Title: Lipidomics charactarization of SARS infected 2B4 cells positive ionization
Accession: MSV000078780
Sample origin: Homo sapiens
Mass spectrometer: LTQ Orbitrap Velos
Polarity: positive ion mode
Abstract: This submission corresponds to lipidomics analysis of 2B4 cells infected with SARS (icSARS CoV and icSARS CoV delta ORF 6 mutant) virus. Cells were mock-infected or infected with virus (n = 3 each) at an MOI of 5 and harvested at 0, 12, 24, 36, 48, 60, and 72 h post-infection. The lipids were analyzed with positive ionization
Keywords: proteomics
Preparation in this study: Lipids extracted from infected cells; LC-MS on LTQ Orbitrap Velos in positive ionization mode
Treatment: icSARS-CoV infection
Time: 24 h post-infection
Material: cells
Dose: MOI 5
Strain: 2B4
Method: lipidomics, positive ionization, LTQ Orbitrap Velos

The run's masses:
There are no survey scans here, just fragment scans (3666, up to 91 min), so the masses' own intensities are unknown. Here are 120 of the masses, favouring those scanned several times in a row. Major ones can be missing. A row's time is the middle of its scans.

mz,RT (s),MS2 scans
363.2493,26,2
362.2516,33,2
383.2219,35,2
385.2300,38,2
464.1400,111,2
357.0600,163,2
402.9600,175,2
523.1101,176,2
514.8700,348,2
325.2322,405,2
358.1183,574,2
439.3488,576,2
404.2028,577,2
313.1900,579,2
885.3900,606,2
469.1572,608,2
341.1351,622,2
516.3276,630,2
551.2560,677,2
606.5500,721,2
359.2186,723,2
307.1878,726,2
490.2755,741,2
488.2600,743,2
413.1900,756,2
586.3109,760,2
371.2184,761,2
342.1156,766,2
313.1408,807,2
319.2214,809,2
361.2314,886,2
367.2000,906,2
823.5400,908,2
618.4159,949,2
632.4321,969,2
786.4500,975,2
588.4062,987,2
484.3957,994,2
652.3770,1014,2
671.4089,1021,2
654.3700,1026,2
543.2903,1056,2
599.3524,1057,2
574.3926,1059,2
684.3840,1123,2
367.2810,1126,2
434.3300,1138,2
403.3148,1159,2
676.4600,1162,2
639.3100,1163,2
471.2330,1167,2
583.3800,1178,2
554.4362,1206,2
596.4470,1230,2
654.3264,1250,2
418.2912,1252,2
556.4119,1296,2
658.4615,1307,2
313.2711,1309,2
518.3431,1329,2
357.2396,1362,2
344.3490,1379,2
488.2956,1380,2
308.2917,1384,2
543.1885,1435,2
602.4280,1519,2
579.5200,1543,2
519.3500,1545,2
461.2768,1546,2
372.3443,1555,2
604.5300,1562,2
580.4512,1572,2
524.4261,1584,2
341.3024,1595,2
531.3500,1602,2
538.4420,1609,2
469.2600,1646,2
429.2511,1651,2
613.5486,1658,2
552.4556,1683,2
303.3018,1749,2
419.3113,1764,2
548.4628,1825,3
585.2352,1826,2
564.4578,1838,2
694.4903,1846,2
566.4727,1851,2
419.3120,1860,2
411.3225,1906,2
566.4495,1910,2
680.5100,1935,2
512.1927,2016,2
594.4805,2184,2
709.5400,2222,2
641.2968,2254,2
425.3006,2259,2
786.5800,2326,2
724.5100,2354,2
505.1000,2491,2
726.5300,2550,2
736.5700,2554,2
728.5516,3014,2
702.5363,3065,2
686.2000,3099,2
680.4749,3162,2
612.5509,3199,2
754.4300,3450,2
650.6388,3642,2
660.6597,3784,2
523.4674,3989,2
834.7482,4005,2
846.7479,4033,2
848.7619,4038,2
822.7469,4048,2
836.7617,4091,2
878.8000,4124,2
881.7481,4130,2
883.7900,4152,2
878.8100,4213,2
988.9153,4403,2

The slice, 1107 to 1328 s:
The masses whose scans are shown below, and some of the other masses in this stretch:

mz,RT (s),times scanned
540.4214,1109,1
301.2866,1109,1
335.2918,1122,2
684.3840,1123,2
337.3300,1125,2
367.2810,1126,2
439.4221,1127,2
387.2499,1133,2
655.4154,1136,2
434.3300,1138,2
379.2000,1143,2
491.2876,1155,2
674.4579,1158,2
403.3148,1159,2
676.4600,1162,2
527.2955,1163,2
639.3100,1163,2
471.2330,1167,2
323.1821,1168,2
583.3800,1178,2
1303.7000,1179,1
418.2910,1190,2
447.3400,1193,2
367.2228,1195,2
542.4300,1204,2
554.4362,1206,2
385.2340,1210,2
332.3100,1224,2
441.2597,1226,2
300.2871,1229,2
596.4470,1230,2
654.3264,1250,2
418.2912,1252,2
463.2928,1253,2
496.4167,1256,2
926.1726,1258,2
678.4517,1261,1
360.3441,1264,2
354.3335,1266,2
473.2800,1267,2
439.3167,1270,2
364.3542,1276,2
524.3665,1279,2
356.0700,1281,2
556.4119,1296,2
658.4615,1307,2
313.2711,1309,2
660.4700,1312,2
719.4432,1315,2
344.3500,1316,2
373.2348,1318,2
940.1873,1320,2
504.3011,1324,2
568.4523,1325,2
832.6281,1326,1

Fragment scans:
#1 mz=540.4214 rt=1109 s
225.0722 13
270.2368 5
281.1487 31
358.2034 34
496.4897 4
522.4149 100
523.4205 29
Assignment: Composition C31H58NO6+; not identified further. This scan alone may not settle the call.

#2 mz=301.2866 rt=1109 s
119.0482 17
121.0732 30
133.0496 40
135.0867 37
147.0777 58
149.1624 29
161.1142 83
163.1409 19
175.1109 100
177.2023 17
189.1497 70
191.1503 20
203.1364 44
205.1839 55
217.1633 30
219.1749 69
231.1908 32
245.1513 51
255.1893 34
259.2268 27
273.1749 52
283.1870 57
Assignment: Composition C22H37+; not identified further. This scan alone may not settle the call. Some main peaks are unassigned, so the spectrum may be mixed.

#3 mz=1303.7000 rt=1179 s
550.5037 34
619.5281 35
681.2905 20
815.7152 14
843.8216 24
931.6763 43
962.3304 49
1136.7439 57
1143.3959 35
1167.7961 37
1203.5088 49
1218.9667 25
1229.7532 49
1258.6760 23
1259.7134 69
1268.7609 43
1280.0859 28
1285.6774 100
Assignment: Losses from the precursor: CO2 to 1259.7134, CH3NO to 1258.6760.

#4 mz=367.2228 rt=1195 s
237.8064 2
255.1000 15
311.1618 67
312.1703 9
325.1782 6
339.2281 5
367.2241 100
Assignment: Losses from the precursor: C4H8 to 311.1618. Ranked ion formulas (unconfirmed): C24H31O3+, score 0.72. Assuming C24H31O3+: peaks explained: 339.2281 C23H31O2+, 325.1782 C21H25O3+, 311.1618 C20H23O3+, 255.1000 C16H15O3+.

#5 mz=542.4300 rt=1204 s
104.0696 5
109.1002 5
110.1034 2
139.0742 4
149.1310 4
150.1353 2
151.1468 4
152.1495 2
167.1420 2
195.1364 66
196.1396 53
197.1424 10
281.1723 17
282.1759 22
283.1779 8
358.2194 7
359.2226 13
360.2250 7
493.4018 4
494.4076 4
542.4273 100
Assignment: Small ions: 151.1468 C11H19+, 149.1310 C11H17+, 109.1002 C8H13+, 104.0696 C4H10NO2+.

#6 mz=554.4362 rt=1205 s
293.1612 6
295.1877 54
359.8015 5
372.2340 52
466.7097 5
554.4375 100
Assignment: Tentative composition C32H60NO6+. This scan alone may not settle the call.
Annotated peaks:
- 554.4375 C32H60NO6+ (precursor)
- 372.2340 C19H34NO6+
- 295.1877 C17H27O4+
- 293.1612 C16H23NO4+•

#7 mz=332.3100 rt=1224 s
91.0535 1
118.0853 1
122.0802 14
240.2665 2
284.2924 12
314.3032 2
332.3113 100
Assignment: Small ions: 122.0802 C4H12NO3+, 118.0853 C5H12NO2+, 91.0535 C7H7+.

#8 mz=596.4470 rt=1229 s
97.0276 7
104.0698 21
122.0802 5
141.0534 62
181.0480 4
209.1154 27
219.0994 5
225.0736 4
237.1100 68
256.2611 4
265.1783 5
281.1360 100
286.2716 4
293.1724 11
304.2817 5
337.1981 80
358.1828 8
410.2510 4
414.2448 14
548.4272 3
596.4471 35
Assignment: Formula C34H61NO7 ([M+H]+), rings plus double bonds: 5. No structure assigned.
Annotated peaks:
- 596.4471 C34H62NO7+ (precursor)
- 414.2448 C21H36NO7+
- 358.1828 C17H28NO7+
- 337.1981 C19H29O5+
- 304.2817 C17H38NO3+
- 293.1724 C17H25O4+
- 286.2716 C17H36NO2+
- 281.1360 C15H21O5+
- 265.1783 C16H25O3+
- 256.2611 C16H34NO+
- 237.1100 C13H17O4+
- 219.0994 C13H15O3+
- 209.1154 C12H17O3+
- 141.0534 C7H9O3+
- 122.0802 C4H12NO3+
- 104.0698 C4H10NO2+
- 97.0276 C5H5O2+

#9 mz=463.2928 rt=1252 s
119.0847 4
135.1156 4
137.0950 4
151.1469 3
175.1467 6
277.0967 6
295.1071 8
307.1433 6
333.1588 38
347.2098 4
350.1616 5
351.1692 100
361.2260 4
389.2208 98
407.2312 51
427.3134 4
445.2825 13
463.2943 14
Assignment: Losses from the precursor: H2O to 445.2825, C4H8 to 407.2312. Ranked ion formulas (unconfirmed): C27H44O4P+, score 0.47.

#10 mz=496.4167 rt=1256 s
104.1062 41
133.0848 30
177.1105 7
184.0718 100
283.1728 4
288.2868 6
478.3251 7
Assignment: Small ions: 133.0848 C6H13O3+, 104.1062 C5H14NO+. Often a marker: 133.0848 (polyethylene glycol unit), 104.1062 (choline); isomers are possible.

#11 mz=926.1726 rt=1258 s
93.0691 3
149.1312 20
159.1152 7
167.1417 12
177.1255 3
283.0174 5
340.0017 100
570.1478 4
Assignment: Small ions: 167.1417 C11H19O+, 159.1152 C12H15+, 149.1312 C11H17+.

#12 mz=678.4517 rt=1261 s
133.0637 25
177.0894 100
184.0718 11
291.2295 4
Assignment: Tentative composition C38H64NO9+.
Annotated peaks:
- 291.2295 C19H31O2+
- 177.0894 C11H13O2+
- 133.0637 C9H9O+

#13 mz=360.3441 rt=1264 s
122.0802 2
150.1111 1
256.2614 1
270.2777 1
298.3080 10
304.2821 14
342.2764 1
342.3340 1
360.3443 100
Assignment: Composition C21H46NO3+; not identified further.
Annotated peaks:
- 360.3443 C21H46NO3+ (precursor)
- 342.3340 C21H44NO2+ (loss of H2O)
- 304.2821 C17H38NO3+ (loss of C4H8)
- 298.3080 C19H40NO+ (loss of C2H6O2)
- 270.2777 C17H36NO+ (loss of C4H10O2)
- 256.2614 C16H34NO+
- 150.1111 C6H16NO3+
- 122.0802 C4H12NO3+
Possible structures for C21H45NO3 [M+H]+ (probability):
- CCCCCCCCCCCCCCCCC[N+]([O-])(CCO)CCO (in silico) 0.12
- something else 0.88

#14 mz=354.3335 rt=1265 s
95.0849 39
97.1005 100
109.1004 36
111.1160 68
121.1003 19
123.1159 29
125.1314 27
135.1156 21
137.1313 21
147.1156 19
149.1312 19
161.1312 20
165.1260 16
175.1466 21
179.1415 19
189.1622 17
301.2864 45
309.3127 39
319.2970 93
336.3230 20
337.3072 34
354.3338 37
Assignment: Likely formula C22H43NO2 ([M+H]+, ion C22H44NO2+).
Annotated peaks:
- 354.3338 C22H44NO2+ (precursor)
- 337.3072 C22H41O2+ (loss of NH3)
- 336.3230 C22H42NO+ (loss of H2O)
- 319.2970 C22H39O+ (loss of H2O + NH3)
- 309.3127 C21H41O+ (loss of CH3NO)
- 301.2864 C22H37+ (loss of 2 H2O + NH3)
- 189.1622 C14H21+
- 179.1415 C12H19O+
- 175.1466 C13H19+
- 165.1260 C11H17O+
- 161.1312 C12H17+
- 149.1312 C11H17+
- 147.1156 C11H15+
- 137.1313 C10H17+
- 135.1156 C10H15+
- 125.1314 C9H17+
- 123.1159 C9H15+
- 121.1003 C9H13+
- 111.1160 C8H15+
- 109.1004 C8H13+
- 97.1005 C7H13+
- 95.0849 C7H11+

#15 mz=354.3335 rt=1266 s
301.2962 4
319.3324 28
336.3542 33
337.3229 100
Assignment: Tentative composition C22H44NO2+. Some main peaks are unassigned, so the spectrum may be mixed.

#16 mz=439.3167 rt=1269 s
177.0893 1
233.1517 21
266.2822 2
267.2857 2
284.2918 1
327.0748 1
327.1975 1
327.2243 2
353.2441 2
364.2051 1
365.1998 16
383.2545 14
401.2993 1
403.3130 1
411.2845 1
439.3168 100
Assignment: Likely formula C29H42O3 ([M+H]+, ion C29H43O3+).
Annotated peaks:
- 439.3168 C29H43O3+ (precursor)
- 411.2845 C27H39O3+ (loss of C2H4)
- 383.2545 C25H35O3+ (loss of C4H8)
- 353.2441 C24H33O2+ (loss of C5H10O)
- 233.1517 C15H21O2+
- 177.0893 C11H13O2+
Possible structures for C29H42O3 [M+H]+ (probability):
- bis(3,5-ditert-butyl-4-hydroxyphenyl)methanone, CC(C)(C)c1cc(C(=O)c2cc(C(C)(C)C)c(O)c(C(C)(C)C)c2)cc(C(C)(C)C)c1O 0.24
- (2,4-ditert-butylphenyl) 3,5-ditert-butyl-4-hydroxybenzoate, CC(C)(C)c1ccc(OC(=O)c2cc(C(C)(C)C)c(O)c(C(C)(C)C)c2)c(C(C)(C)C)c1 0.17
- bis(2,5-ditert-butyl-4-hydroxyphenyl)methanone, CC(C)(C)c1cc(C(=O)c2cc(C(C)(C)C)c(O)cc2C(C)(C)C)c(C(C)(C)C)cc1O 0.05
- bis(2,6-ditert-butyl-4-hydroxyphenyl)methanone, CC(C)(C)c1cc(O)cc(C(C)(C)C)c1C(=O)c1c(C(C)(C)C)cc(O)cc1C(C)(C)C 0.03
- bis(2,3-ditert-butyl-4-hydroxyphenyl)methanone, CC(C)(C)c1c(O)ccc(C(=O)c2ccc(O)c(C(C)(C)C)c2C(C)(C)C)c1C(C)(C)C 0.03
- something else 0.48

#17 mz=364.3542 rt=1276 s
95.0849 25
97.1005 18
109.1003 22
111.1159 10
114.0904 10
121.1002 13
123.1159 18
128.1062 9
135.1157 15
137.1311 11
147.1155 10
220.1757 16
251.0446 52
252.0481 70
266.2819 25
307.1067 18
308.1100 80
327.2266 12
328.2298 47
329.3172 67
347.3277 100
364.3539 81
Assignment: Tentatively the lipid FA 24:2 amide (C24H45NO, [M+H]+).
Annotated peaks:
- 364.3539 C24H46NO+ (precursor)
- 347.3277 C24H43O+ (loss of NH3)
- 329.3172 C24H41+ (loss of H2O + NH3)
- 266.2819 C18H36N+ (loss of C6H10O)
- 147.1155 C11H15+
- 137.1311 C10H17+
- 135.1157 C10H15+
- 128.1062 C7H14NO+
- 123.1159 C9H15+
- 121.1002 C9H13+
- 114.0904 C6H12NO+
- 111.1159 C8H15+
- 109.1003 C8H13+
- 97.1005 C7H13+
- 95.0849 C7H11+

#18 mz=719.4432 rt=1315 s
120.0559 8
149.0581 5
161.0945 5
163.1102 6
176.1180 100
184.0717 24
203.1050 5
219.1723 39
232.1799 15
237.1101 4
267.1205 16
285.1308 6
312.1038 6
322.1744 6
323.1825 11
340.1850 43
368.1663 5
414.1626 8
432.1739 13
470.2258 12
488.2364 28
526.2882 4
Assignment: Ranked ion formulas (unconfirmed): C37H68O11P+, score 0.15; C44H63O8+, score 0.13.

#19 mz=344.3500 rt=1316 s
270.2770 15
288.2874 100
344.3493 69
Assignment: Tentative composition C21H46NO2+.
Annotated peaks:
- 344.3493 C21H46NO2+ (precursor)
- 288.2874 C17H38NO2+ (loss of C4H8)
- 270.2770 C17H36NO+ (loss of C4H10O)

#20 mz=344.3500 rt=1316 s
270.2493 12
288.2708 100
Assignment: Composition C21H46NO2+; not identified further. This scan alone may not settle the call. Some main peaks are unassigned, so the spectrum may be mixed.

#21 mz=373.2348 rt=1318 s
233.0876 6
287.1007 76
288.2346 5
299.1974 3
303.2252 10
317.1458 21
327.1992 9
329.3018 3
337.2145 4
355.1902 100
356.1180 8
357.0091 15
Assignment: Tentative composition C23H33O4+. This scan alone may not settle the call. Some main peaks are unassigned, so the spectrum may be mixed.

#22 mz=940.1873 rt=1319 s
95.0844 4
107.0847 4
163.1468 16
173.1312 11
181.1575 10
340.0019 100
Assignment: Small ions: 173.1312 C13H17+, 163.1468 C12H19+.

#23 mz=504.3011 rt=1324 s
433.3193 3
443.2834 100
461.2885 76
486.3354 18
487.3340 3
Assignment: Composition C23H48NNaO7P+; not identified further. This scan alone may not settle the call.

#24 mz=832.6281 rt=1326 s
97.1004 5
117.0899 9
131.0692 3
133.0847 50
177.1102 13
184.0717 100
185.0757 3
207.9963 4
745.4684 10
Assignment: Small ions: 133.0847 C6H13O3+, 117.0899 C6H13O2+. Often a marker: 133.0847 (polyethylene glycol unit); isomers are possible.

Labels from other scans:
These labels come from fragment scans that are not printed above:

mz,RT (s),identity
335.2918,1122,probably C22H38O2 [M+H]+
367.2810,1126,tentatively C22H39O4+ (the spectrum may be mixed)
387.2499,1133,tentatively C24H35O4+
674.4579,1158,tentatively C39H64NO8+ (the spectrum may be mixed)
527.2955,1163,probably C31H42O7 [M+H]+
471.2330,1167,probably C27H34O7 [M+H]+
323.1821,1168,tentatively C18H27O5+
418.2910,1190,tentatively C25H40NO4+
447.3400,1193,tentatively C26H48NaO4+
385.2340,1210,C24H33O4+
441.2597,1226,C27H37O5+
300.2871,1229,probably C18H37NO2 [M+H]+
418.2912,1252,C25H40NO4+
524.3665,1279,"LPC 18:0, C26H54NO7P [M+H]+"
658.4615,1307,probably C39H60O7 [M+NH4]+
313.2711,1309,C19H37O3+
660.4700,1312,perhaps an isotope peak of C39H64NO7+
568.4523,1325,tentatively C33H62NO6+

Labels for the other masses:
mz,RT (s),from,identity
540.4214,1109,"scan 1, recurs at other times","probably C31H58NO6+ (perhaps background, or a peak's tail)"
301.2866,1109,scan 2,probably C22H37+ (the spectrum may be mixed)
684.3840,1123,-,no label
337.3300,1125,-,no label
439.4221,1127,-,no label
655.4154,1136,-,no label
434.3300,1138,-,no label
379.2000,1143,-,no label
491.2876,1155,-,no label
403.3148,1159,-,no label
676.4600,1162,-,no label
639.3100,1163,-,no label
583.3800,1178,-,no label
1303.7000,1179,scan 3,no label
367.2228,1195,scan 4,no label
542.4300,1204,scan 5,no label
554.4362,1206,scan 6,tentatively C32H60NO6+
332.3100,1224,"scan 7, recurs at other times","no label (perhaps background, or a peak's tail)"
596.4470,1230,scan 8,probably C34H61NO7 [M+H]+
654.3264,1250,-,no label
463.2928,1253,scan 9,no label
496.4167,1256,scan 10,no label
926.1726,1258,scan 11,no label
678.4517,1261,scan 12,tentatively C38H64NO9+
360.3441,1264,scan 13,C21H46NO3+
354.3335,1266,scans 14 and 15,probably C22H43NO2 [M+H]+
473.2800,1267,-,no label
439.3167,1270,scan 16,probably C29H42O3 [M+H]+
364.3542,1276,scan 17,"tentatively FA 24:2 amide, C24H45NO [M+H]+"
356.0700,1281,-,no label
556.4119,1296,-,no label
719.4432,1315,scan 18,no label
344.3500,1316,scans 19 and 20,tentatively C21H46NO2+
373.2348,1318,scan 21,tentatively C23H33O4+ (the spectrum may be mixed)
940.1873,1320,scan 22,no label
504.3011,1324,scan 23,probably C23H48NNaO7P+
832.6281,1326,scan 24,no label